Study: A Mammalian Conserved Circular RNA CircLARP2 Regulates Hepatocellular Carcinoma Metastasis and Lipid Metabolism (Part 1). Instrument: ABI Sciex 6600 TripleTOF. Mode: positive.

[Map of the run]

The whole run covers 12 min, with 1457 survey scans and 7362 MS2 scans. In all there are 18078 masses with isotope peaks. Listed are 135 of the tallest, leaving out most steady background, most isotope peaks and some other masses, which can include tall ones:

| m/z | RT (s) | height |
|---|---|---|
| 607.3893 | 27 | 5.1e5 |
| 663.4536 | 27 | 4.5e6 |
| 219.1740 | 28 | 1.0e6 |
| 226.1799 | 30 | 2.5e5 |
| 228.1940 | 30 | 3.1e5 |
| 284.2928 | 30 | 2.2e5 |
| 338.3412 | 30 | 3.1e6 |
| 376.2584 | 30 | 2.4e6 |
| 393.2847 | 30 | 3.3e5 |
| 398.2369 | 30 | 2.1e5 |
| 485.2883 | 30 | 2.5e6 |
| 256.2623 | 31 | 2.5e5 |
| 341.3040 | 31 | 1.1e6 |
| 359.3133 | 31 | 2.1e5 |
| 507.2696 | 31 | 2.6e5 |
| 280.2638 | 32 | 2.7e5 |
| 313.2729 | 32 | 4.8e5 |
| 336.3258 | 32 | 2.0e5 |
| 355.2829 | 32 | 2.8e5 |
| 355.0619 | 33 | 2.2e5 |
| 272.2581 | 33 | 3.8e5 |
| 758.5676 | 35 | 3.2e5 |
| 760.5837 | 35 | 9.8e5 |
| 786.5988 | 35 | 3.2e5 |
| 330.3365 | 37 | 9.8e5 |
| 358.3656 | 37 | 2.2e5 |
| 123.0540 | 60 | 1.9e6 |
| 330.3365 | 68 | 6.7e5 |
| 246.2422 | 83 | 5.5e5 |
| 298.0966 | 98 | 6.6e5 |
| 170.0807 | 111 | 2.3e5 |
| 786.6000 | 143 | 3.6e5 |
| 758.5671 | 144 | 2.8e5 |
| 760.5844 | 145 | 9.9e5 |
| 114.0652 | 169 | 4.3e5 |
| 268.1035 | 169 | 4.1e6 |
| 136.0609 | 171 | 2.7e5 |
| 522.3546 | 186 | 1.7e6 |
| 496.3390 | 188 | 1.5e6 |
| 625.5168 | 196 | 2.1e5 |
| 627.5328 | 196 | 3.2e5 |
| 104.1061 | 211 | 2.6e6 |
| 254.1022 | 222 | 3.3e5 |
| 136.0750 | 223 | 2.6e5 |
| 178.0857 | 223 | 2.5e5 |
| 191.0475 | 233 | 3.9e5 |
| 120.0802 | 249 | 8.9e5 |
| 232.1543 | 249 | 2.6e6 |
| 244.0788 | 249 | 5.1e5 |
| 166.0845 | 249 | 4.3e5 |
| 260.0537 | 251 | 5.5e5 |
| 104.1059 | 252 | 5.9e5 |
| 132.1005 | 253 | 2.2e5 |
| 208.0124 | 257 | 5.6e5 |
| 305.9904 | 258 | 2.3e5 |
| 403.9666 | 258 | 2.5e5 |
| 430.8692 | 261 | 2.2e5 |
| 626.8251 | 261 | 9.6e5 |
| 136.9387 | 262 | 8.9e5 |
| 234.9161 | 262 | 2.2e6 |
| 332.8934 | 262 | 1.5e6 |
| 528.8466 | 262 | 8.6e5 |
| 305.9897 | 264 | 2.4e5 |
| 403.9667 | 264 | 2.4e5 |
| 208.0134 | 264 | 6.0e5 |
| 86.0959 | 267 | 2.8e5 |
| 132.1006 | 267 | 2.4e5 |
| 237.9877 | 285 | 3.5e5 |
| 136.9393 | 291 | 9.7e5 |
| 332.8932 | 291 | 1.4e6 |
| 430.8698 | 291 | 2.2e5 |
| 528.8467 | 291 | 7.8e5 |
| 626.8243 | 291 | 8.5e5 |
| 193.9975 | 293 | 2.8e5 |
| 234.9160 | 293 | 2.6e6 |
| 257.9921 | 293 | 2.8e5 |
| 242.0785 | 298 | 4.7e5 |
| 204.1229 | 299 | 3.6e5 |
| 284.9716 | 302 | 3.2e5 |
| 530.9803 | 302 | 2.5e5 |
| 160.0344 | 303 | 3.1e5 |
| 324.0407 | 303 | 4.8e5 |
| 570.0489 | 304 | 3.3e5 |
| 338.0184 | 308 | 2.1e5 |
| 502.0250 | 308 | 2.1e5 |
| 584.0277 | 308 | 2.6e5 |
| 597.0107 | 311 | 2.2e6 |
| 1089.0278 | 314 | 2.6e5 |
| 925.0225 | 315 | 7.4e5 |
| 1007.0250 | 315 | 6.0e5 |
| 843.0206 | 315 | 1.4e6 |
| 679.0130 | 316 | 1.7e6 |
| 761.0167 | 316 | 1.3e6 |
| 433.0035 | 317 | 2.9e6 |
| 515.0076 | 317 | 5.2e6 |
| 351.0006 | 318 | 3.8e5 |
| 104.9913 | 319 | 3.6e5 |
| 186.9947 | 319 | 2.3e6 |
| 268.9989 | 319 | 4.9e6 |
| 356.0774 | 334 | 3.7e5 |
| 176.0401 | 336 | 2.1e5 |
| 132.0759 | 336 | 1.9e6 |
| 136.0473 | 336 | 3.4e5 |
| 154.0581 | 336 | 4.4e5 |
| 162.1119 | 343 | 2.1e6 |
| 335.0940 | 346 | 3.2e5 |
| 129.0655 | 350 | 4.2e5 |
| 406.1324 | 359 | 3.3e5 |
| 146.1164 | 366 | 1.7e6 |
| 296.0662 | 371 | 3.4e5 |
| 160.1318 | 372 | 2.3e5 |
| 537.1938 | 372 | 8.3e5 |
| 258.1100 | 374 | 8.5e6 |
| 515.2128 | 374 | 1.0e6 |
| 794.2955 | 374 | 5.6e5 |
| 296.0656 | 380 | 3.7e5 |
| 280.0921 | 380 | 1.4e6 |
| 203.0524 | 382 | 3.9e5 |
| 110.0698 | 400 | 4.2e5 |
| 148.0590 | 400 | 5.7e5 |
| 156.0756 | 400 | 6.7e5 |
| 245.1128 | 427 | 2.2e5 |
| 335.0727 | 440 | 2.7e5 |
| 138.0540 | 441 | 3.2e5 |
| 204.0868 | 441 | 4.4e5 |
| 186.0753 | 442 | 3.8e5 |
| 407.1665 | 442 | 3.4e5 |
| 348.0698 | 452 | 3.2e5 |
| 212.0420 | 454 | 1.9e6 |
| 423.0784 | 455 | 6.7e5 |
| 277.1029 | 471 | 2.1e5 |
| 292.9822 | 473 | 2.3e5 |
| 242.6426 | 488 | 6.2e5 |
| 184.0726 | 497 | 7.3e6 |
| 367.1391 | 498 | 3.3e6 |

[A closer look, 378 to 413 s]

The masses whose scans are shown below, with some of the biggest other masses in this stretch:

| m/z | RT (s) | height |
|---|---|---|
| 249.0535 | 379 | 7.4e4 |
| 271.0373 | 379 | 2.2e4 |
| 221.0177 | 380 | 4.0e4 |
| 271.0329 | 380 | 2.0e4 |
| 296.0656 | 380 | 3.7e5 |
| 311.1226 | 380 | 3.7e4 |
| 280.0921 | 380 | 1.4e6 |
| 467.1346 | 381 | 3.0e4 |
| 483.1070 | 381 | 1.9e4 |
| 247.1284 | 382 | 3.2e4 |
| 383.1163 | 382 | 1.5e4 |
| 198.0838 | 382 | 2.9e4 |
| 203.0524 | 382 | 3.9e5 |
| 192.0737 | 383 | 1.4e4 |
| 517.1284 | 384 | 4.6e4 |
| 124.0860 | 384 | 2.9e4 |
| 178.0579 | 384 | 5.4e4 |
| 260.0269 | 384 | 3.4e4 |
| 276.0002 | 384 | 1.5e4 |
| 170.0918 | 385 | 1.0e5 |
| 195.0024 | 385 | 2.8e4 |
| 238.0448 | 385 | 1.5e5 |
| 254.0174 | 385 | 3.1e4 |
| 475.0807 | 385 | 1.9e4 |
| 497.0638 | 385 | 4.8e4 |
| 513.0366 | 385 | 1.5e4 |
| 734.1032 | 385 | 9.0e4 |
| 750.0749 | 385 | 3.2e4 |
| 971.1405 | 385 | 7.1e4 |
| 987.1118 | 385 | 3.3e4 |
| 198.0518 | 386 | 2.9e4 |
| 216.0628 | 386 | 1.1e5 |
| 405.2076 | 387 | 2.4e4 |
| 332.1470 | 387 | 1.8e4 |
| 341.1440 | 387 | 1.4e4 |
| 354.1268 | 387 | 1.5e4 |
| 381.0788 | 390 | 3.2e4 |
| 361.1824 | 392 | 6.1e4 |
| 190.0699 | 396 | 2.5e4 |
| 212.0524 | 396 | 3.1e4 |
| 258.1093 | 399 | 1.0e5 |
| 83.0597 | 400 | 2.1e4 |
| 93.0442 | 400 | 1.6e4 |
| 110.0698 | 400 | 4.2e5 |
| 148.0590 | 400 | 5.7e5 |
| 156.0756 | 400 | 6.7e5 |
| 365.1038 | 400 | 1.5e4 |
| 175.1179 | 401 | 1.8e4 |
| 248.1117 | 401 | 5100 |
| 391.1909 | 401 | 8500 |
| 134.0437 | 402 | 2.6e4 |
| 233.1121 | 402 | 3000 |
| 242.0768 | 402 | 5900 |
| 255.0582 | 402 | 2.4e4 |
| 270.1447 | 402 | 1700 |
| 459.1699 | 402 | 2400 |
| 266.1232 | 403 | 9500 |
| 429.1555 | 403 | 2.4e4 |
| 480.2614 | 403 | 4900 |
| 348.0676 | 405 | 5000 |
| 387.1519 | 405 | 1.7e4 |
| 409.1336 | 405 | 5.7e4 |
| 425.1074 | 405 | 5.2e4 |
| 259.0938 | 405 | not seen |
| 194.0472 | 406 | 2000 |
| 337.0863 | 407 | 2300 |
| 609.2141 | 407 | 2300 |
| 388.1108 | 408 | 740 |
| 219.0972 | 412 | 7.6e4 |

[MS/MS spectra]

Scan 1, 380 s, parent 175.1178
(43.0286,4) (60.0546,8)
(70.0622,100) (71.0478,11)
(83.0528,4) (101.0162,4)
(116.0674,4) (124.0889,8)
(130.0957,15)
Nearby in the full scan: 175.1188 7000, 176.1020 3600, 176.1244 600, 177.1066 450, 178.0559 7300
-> Ion formula C6H15N4O2+; adduct and structure open. This scan alone may not settle the call. Much of the strong signal is not assigned to this ion.

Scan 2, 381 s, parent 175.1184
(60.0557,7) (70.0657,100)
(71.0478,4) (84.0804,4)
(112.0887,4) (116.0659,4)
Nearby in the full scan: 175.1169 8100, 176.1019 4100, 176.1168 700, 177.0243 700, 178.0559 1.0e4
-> Putatively Arginine (C6H14N4O2, [M+H]+): N=C(N)NCCCC(N)C(=O)O. Compound class: Organic acids and derivatives / Carboxylic acids and derivatives.
Peak formulas, by exact mass: 70.0657 = C4H8N+

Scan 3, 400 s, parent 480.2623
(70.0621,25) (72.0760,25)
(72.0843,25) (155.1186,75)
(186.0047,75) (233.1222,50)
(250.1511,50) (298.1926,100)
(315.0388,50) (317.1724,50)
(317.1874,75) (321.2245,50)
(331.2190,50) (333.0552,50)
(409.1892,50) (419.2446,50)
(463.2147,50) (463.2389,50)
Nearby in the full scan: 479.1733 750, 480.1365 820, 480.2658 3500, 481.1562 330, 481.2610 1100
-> Neutral losses: NH3 to 463.2389.

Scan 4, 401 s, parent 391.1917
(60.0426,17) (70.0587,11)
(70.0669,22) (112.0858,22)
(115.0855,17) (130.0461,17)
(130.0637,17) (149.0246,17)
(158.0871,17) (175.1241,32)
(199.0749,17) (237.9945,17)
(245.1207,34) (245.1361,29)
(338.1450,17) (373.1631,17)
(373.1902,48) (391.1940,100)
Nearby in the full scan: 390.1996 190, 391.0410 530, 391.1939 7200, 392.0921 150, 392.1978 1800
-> Neutral losses: C6H10O4 to 245.1361. By mass alone: 115.0855 C5H11N2O+.

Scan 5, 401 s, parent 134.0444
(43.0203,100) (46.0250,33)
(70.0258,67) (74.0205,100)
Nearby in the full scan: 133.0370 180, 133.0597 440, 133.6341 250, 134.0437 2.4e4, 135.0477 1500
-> Ion formula C4H8NO4+; adduct and structure open. This scan alone may not settle the call. Much of the strong signal is not assigned to this ion.

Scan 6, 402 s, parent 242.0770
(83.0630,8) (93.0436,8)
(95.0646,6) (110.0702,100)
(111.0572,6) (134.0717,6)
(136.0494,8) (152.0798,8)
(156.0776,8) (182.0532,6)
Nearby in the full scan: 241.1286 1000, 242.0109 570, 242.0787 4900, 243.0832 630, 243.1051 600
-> Likely formula C9H11N3O5 ([M+H]+, ion C9H12N3O5+). Confidence 0.73. Class: Carboxylic acids and derivatives.
Peak formulas, by exact mass: 93.0436 = C5H5N2+; 110.0702 = C5H8N3+; 134.0717 = C7H8N3+; 136.0494 = C6H6N3O+; 156.0776 = C6H10N3O2+ (C3H2O3 lost)

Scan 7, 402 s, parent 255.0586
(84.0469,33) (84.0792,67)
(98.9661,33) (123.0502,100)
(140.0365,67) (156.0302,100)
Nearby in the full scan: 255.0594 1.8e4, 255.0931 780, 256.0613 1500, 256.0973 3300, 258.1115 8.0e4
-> Ion formula probably C8H12N2NaO6+. Another ion of the same compound would help confirm this.

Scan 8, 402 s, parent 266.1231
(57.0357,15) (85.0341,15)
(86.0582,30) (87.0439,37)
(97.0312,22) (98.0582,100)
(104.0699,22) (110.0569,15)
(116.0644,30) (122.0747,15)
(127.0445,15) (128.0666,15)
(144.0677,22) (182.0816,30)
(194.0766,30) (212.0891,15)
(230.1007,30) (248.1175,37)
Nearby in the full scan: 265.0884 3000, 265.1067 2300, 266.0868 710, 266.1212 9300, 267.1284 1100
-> Ion formula probably C10H20NO7+.

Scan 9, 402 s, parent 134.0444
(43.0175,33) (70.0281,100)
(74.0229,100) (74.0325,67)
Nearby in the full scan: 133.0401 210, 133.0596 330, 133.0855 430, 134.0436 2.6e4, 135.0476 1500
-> Tentatively Aspartic acid, NC(CC(=O)O)C(=O)O or a related isomer (C4H7NO4, [M+H]+). Confidence 0.64. Class: Carboxylic acids and derivatives.
Candidates for C4H7NO4 [M+H]+, with the chance of each: Aspartic acid, NC(CC(=O)O)C(=O)O, p=0.41; something else, p=0.59
Peak formulas, by exact mass: 43.0175 = C2H3O+ (C2H5NO3 lost); 70.0281 = C3H4NO+ (CH2O2 + H2O lost); 74.0229 = C2H4NO2+ (C2H4O2 lost)

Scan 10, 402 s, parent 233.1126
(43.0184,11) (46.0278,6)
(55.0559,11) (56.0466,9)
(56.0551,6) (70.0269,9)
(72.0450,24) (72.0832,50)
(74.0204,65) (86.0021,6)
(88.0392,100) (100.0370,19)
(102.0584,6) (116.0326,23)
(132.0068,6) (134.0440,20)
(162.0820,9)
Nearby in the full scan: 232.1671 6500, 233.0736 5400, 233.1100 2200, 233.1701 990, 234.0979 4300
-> Likely formula C9H16N2O5 ([M+H]+, ion C9H17N2O5+). Confidence 0.85. Class: Carboxylic acids and derivatives. The spectrum may be mixed.
Peak formulas, by exact mass: 43.0184 = C2H3O+; 46.0278 = CH4NO+; 72.0450 = C3H6NO+; 88.0392 = C3H6NO2+; 116.0326 = C4H6NO3+; 134.0440 = C4H8NO4+ (C5H9NO lost)

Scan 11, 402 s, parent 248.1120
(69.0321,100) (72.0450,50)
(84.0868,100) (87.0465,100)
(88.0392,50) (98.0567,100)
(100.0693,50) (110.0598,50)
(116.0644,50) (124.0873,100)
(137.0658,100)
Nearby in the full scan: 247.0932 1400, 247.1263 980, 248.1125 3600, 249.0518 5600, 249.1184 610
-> Ion formula C10H18NO6+; adduct and structure open. This scan alone may not settle the call.

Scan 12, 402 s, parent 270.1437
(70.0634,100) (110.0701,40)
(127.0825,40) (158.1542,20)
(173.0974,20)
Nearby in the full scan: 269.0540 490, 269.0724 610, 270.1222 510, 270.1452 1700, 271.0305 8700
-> Tentatively Pro-Gly-Pro, O=C(NCC(=O)N1CCCC1C(=O)O)C1CCCN1 or a related isomer (C12H19N3O4, [M+H]+).

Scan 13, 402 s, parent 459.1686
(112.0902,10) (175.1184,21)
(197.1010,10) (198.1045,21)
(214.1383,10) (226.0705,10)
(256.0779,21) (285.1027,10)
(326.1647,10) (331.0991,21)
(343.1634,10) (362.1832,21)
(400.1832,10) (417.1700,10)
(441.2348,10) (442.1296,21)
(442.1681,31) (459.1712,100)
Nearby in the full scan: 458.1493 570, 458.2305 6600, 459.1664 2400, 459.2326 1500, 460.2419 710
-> Tentatively CC(NC(=O)CCC(N)C(=O)O)C(=O)O (C8H14N2O5, [2M+Na]+). Confidence 0.68. Class: Carboxylic acids and derivatives. Another ion of the same compound would help confirm this.
Peak formulas, by exact mass: 175.1184 = C6H15N4O2+; 343.1634 = C14H23N4O6+; 459.1712 = C16H28N4NaO10+ precursor

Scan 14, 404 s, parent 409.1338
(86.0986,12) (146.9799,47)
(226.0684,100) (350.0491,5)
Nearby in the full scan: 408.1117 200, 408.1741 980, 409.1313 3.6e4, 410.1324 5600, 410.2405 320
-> Likely formula C13H27N2O9P ([M+Na]+, ion C13H27N2NaO9P+). Confidence 0.83.
Candidates for C13H27N2O9P [M+Na]+, with the chance of each: CC(=O)NC1C(OP(=O)([O-])OCC[N+](C)(C)C)OC(CO)C(O)C1O (in silico), p=0.15; something else, p=0.85
Peak formulas, by exact mass: 226.0684 = C8H13NNaO5+

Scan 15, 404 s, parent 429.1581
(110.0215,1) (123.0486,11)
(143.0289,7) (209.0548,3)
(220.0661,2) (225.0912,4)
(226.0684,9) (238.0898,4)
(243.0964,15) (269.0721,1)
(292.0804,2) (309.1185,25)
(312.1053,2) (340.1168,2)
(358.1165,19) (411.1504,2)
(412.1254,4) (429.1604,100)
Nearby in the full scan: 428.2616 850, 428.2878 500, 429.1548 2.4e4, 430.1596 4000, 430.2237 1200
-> Ion formula probably C15H26N4NaO9+. Another ion of the same compound would help confirm this. Confidence 0.73.
Peak formulas, by exact mass: 110.0215 = C3H5NNaO2+; 340.1168 = C14H18N3O7+; 411.1504 = C15H24N4NaO8+ (H2O lost); 429.1604 = C15H26N4NaO9+ precursor

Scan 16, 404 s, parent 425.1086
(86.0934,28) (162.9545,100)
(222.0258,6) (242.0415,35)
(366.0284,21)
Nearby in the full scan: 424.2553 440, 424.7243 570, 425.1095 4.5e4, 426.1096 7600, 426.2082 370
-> Comes out with scan 14, and together they fit one molecule, C13H27N2O9P, as [M+Na]+ there and [M+K]+ here. That would make the ion C13H27KN2O9P+.

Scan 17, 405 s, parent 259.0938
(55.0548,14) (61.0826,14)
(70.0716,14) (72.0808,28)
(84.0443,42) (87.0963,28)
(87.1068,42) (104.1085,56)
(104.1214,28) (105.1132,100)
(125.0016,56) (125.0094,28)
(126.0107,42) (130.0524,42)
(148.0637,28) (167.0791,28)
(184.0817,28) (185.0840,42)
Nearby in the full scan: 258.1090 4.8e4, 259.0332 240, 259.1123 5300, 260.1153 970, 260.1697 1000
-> Neutral losses: C5H7NO3 to 130.0524. By mass alone: 105.1132 C3H13N4+, 104.1085 C5H14NO+, 72.0808 C4H10N+, 55.0548 C4H7+. Possible markers: 104.1085 (choline).

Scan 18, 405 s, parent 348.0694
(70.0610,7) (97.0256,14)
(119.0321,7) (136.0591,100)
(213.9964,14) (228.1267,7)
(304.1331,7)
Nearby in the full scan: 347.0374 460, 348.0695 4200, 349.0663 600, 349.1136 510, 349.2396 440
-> adenosine 5'-monophosphate, Nc1ncnc2c1ncn2C1OC(COP(=O)(O)O)C(O)C1O or a close isomer (C10H14N5O7P, [M+H]+). Confidence 0.93. Class: Purine nucleotides.
Candidates for C10H14N5O7P [M+H]+, with the chance of each: adenosine 5'-monophosphate, Nc1ncnc2c1ncn2C1OC(COP(=O)(O)O)C(O)C1O, p=0.38; 2'-Adenylic acid, Nc1ncnc2c1ncn2C1OC(CO)C(O)C1OP(=O)(O)O, p=0.04; 3'-AMP, Nc1ncnc2c1ncn2C1OC(CO)C(OP(=O)(O)O)C1O, p=0.03; something else, p=0.55

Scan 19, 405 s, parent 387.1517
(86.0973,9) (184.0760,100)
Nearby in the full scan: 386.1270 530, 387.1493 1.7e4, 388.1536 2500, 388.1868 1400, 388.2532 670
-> Elutes with scan 14, and the two masses fit one molecule, C13H27N2O9P, as [M+Na]+ there and [M+H]+ here. The ion is then C13H28N2O9P+.
Candidates for C13H27N2O9P [M+H]+, with the chance of each: CC(=O)NC1C(OP(=O)([O-])OCC[N+](C)(C)C)OC(CO)C(O)C1O (in silico), p=0.11; something else, p=0.89
Peak formulas, by exact mass: 86.0973 = C5H12N+; 184.0760 = C12H10NO+

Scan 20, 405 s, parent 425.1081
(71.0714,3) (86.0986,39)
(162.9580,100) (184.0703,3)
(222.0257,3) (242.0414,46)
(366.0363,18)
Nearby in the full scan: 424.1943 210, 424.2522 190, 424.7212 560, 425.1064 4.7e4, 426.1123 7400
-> Appears at about the same time as scan 14, and together they fit one molecule, C13H27N2O9P, as [M+Na]+ there and [M+K]+ here. That would make the ion C13H27KN2O9P+.
Peak formulas, by exact mass: 366.0363 = C10H18KNO9P+ (C3H9N lost)

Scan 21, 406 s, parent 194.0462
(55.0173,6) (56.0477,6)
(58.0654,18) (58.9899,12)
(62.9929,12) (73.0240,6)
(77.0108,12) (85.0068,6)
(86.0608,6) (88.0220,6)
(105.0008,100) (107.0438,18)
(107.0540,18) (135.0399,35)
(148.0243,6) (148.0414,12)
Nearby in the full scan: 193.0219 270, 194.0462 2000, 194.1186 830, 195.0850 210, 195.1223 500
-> Neutral losses: CH2O2 to 148.0414. By mass alone: 55.0173 C3H3O+.

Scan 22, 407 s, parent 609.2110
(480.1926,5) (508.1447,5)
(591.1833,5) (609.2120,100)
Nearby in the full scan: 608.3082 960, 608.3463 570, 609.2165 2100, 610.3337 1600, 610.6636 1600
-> Tentatively Glycan Man1, CC(=O)NC1C(O)OC(CO)C(OC2OC(CO)C(OC3OC(CO)C(O)C(O)C3O)C(O)C2NC(C)=O)C1O or a related isomer (C22H38N2O16, [M+Na]+). This scan alone may not settle the call. Confidence 0.62.
Peak formulas, by exact mass: 480.1926 = C16H34NO15+; 609.2120 = C22H38N2NaO16+ precursor

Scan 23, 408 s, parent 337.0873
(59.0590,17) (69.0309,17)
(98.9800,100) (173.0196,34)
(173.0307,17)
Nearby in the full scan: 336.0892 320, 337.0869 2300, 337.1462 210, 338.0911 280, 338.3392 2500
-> Ion formula C9H22O11P+; adduct and structure open. This scan alone may not settle the call. Much of the strong signal is not assigned to this ion.

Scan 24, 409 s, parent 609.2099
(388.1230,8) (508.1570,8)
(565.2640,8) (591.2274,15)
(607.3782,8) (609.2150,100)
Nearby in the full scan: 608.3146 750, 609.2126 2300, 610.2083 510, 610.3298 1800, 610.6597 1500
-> Ion formula C22H38N2NaO16+; adduct and structure open. This scan alone may not settle the call.

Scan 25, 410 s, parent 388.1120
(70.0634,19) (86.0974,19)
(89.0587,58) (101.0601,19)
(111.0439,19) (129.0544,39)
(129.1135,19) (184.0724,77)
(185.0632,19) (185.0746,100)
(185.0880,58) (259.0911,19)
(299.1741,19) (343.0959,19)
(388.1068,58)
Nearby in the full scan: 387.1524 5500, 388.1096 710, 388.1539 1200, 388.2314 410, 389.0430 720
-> By mass alone: 89.0587 C4H9O2+, 86.0974 C5H12N+. Possible markers: 89.0587 (polyethylene glycol unit). The spectrum may be mixed.

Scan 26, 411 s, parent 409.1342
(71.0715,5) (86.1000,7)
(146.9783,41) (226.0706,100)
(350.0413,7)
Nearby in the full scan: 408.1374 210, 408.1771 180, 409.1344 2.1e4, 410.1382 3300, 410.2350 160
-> Likely formula C13H27N2O9P ([M+Na]+, ion C13H27N2NaO9P+). Confidence 0.83.
Candidates for C13H27N2O9P [M+Na]+, with the chance of each: CC(=O)NC1C(OP(=O)([O-])OCC[N+](C)(C)C)OC(CO)C(O)C1O (in silico), p=0.15; something else, p=0.85

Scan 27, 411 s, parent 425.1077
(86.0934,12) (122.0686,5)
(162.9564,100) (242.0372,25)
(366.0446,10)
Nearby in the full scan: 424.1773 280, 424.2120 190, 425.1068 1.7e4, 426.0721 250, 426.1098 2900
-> Comes out with scan 14, and the two masses fit one molecule, C13H27N2O9P, as [M+Na]+ there and [M+K]+ here. So this ion is probably C13H27KN2O9P+.
Peak formulas, by exact mass: 162.9564 = C2H5KO4P+

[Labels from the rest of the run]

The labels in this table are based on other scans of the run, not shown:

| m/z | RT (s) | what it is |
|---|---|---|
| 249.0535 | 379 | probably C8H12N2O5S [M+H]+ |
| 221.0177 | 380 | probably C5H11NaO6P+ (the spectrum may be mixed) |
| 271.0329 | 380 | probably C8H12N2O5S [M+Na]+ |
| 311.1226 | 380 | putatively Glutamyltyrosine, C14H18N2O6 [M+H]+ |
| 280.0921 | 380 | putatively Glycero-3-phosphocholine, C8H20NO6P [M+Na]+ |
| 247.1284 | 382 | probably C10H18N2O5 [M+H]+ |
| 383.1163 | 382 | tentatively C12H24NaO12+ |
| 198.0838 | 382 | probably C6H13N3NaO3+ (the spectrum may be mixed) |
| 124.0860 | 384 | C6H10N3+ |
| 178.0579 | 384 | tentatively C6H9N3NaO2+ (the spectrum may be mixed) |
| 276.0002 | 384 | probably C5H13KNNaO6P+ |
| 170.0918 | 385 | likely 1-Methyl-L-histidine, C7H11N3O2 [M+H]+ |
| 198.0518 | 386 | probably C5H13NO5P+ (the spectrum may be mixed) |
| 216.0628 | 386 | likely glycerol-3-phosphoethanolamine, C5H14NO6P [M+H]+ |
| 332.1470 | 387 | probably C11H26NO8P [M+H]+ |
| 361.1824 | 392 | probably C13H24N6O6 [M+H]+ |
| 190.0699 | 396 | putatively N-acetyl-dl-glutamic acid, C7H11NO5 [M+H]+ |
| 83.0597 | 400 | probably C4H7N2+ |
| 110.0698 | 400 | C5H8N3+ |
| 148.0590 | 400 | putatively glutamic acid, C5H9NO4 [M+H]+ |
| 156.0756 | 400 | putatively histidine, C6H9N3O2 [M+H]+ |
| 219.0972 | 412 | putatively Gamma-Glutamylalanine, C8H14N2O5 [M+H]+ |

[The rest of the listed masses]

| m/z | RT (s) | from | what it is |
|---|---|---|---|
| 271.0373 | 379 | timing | probably [M+Na]+ of the molecule that gives 249.0535 (C8H12N2O5S) |
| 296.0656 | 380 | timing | probably [M+K]+ of the molecule that gives 280.0921 (putatively Glycero-3-phosphocholine) |
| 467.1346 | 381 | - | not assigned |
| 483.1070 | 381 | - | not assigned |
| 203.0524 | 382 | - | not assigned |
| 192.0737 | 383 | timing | probably [M+Na]+ of the molecule that gives 170.0918 (likely 1-Methyl-L-histidine) |
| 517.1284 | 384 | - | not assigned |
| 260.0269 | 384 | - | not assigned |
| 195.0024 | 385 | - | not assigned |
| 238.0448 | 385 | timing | probably [M+Na]+ of the molecule that gives 216.0628 (likely glycerol-3-phosphoethanolamine) |
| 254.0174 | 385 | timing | probably [M+K]+ of the molecule that gives 216.0628 (likely glycerol-3-phosphoethanolamine) |
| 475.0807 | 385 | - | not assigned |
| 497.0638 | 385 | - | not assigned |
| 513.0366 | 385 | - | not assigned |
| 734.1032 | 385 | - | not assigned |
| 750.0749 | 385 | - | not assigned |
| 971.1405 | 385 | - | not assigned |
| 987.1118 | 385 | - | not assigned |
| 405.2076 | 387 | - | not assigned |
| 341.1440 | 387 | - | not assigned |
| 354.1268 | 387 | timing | probably [M+Na]+ of the molecule that gives 332.1470 (C11H26NO8P) |
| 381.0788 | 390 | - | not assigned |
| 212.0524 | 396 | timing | probably [M+Na]+ of the molecule that gives 190.0699 (putatively N-acetyl-dl-glutamic acid) |
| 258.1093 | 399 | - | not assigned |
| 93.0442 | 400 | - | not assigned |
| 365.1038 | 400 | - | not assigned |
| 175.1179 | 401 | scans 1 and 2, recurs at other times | putatively Arginine, C6H14N4O2 [M+H]+ (perhaps background, or a peak's tail) |
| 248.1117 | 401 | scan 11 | probably C10H18NO6+ |
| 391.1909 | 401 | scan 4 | not assigned |
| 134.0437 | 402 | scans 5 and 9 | tentatively Aspartic acid or an isomer, C4H7NO4 [M+H]+ |
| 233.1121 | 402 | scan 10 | probably C9H16N2O5 [M+H]+ (the spectrum may be mixed) |
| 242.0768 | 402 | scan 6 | probably C9H11N3O5 [M+H]+ |
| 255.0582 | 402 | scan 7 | tentatively C8H12N2NaO6+ |
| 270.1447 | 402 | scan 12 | tentatively Pro-Gly-Pro or an isomer, C12H19N3O4 [M+H]+ |
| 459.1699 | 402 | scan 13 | tentatively CC(NC(=O)CCC(N)C(=O)O)C(=O)O, C8H14N2O5 [2M+Na]+ |
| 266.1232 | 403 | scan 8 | tentatively C10H20NO7+ |
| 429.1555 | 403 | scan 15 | tentatively C15H26N4NaO9+ |
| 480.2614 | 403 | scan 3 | not assigned |
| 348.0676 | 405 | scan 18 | adenosine 5'-monophosphate or an isomer, C10H14N5O7P [M+H]+ |
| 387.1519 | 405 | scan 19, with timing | probably [M+H]+ of the molecule that gives 409.1336 (C13H27N2O9P) |
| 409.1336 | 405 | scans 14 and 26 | probably C13H27N2O9P [M+Na]+ |
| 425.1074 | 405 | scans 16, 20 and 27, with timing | probably [M+K]+ of the molecule that gives 409.1336 (C13H27N2O9P) |
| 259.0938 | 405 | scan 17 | not assigned |
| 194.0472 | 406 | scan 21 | not assigned |
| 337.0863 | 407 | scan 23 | probably C9H22O11P+ (the spectrum may be mixed) |
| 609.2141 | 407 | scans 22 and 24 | tentatively Glycan Man1 or an isomer, C22H38N2O16 [M+Na]+ |
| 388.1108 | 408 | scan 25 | not assigned |

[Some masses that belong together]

- At 379 s, 2 masses probably come from one molecule, C8H12N2O5S: 249.0535 [M+H]+ and 271.0373 [M+Na]+.
- At 380 s, 2 masses probably come from one molecule, putatively Glycero-3-phosphocholine (C8H20NO6P): 280.0921 [M+Na]+ and 296.0656 [M+K]+.
- At 385 s, 2 masses probably come from one molecule, likely 1-Methyl-L-histidine (C7H11N3O2): 170.0918 [M+H]+ and 192.0737 [M+Na]+.
- At 386 s, 3 masses probably come from one molecule, likely glycerol-3-phosphoethanolamine (C5H14NO6P): 216.0628 [M+H]+, 238.0448 [M+Na]+ and 254.0174 [M+K]+.
- At 387 s, 2 masses probably come from one molecule, C11H26NO8P: 332.1470 [M+H]+ and 354.1268 [M+Na]+.
- At 396 s, 2 masses probably come from one molecule, putatively N-acetyl-dl-glutamic acid (C7H11NO5): 190.0699 [M+H]+ and 212.0524 [M+Na]+.
- At 405 s, 3 masses probably come from one molecule, C13H27N2O9P: 409.1336 [M+Na]+, 387.1519 [M+H]+ and 425.1074 [M+K]+.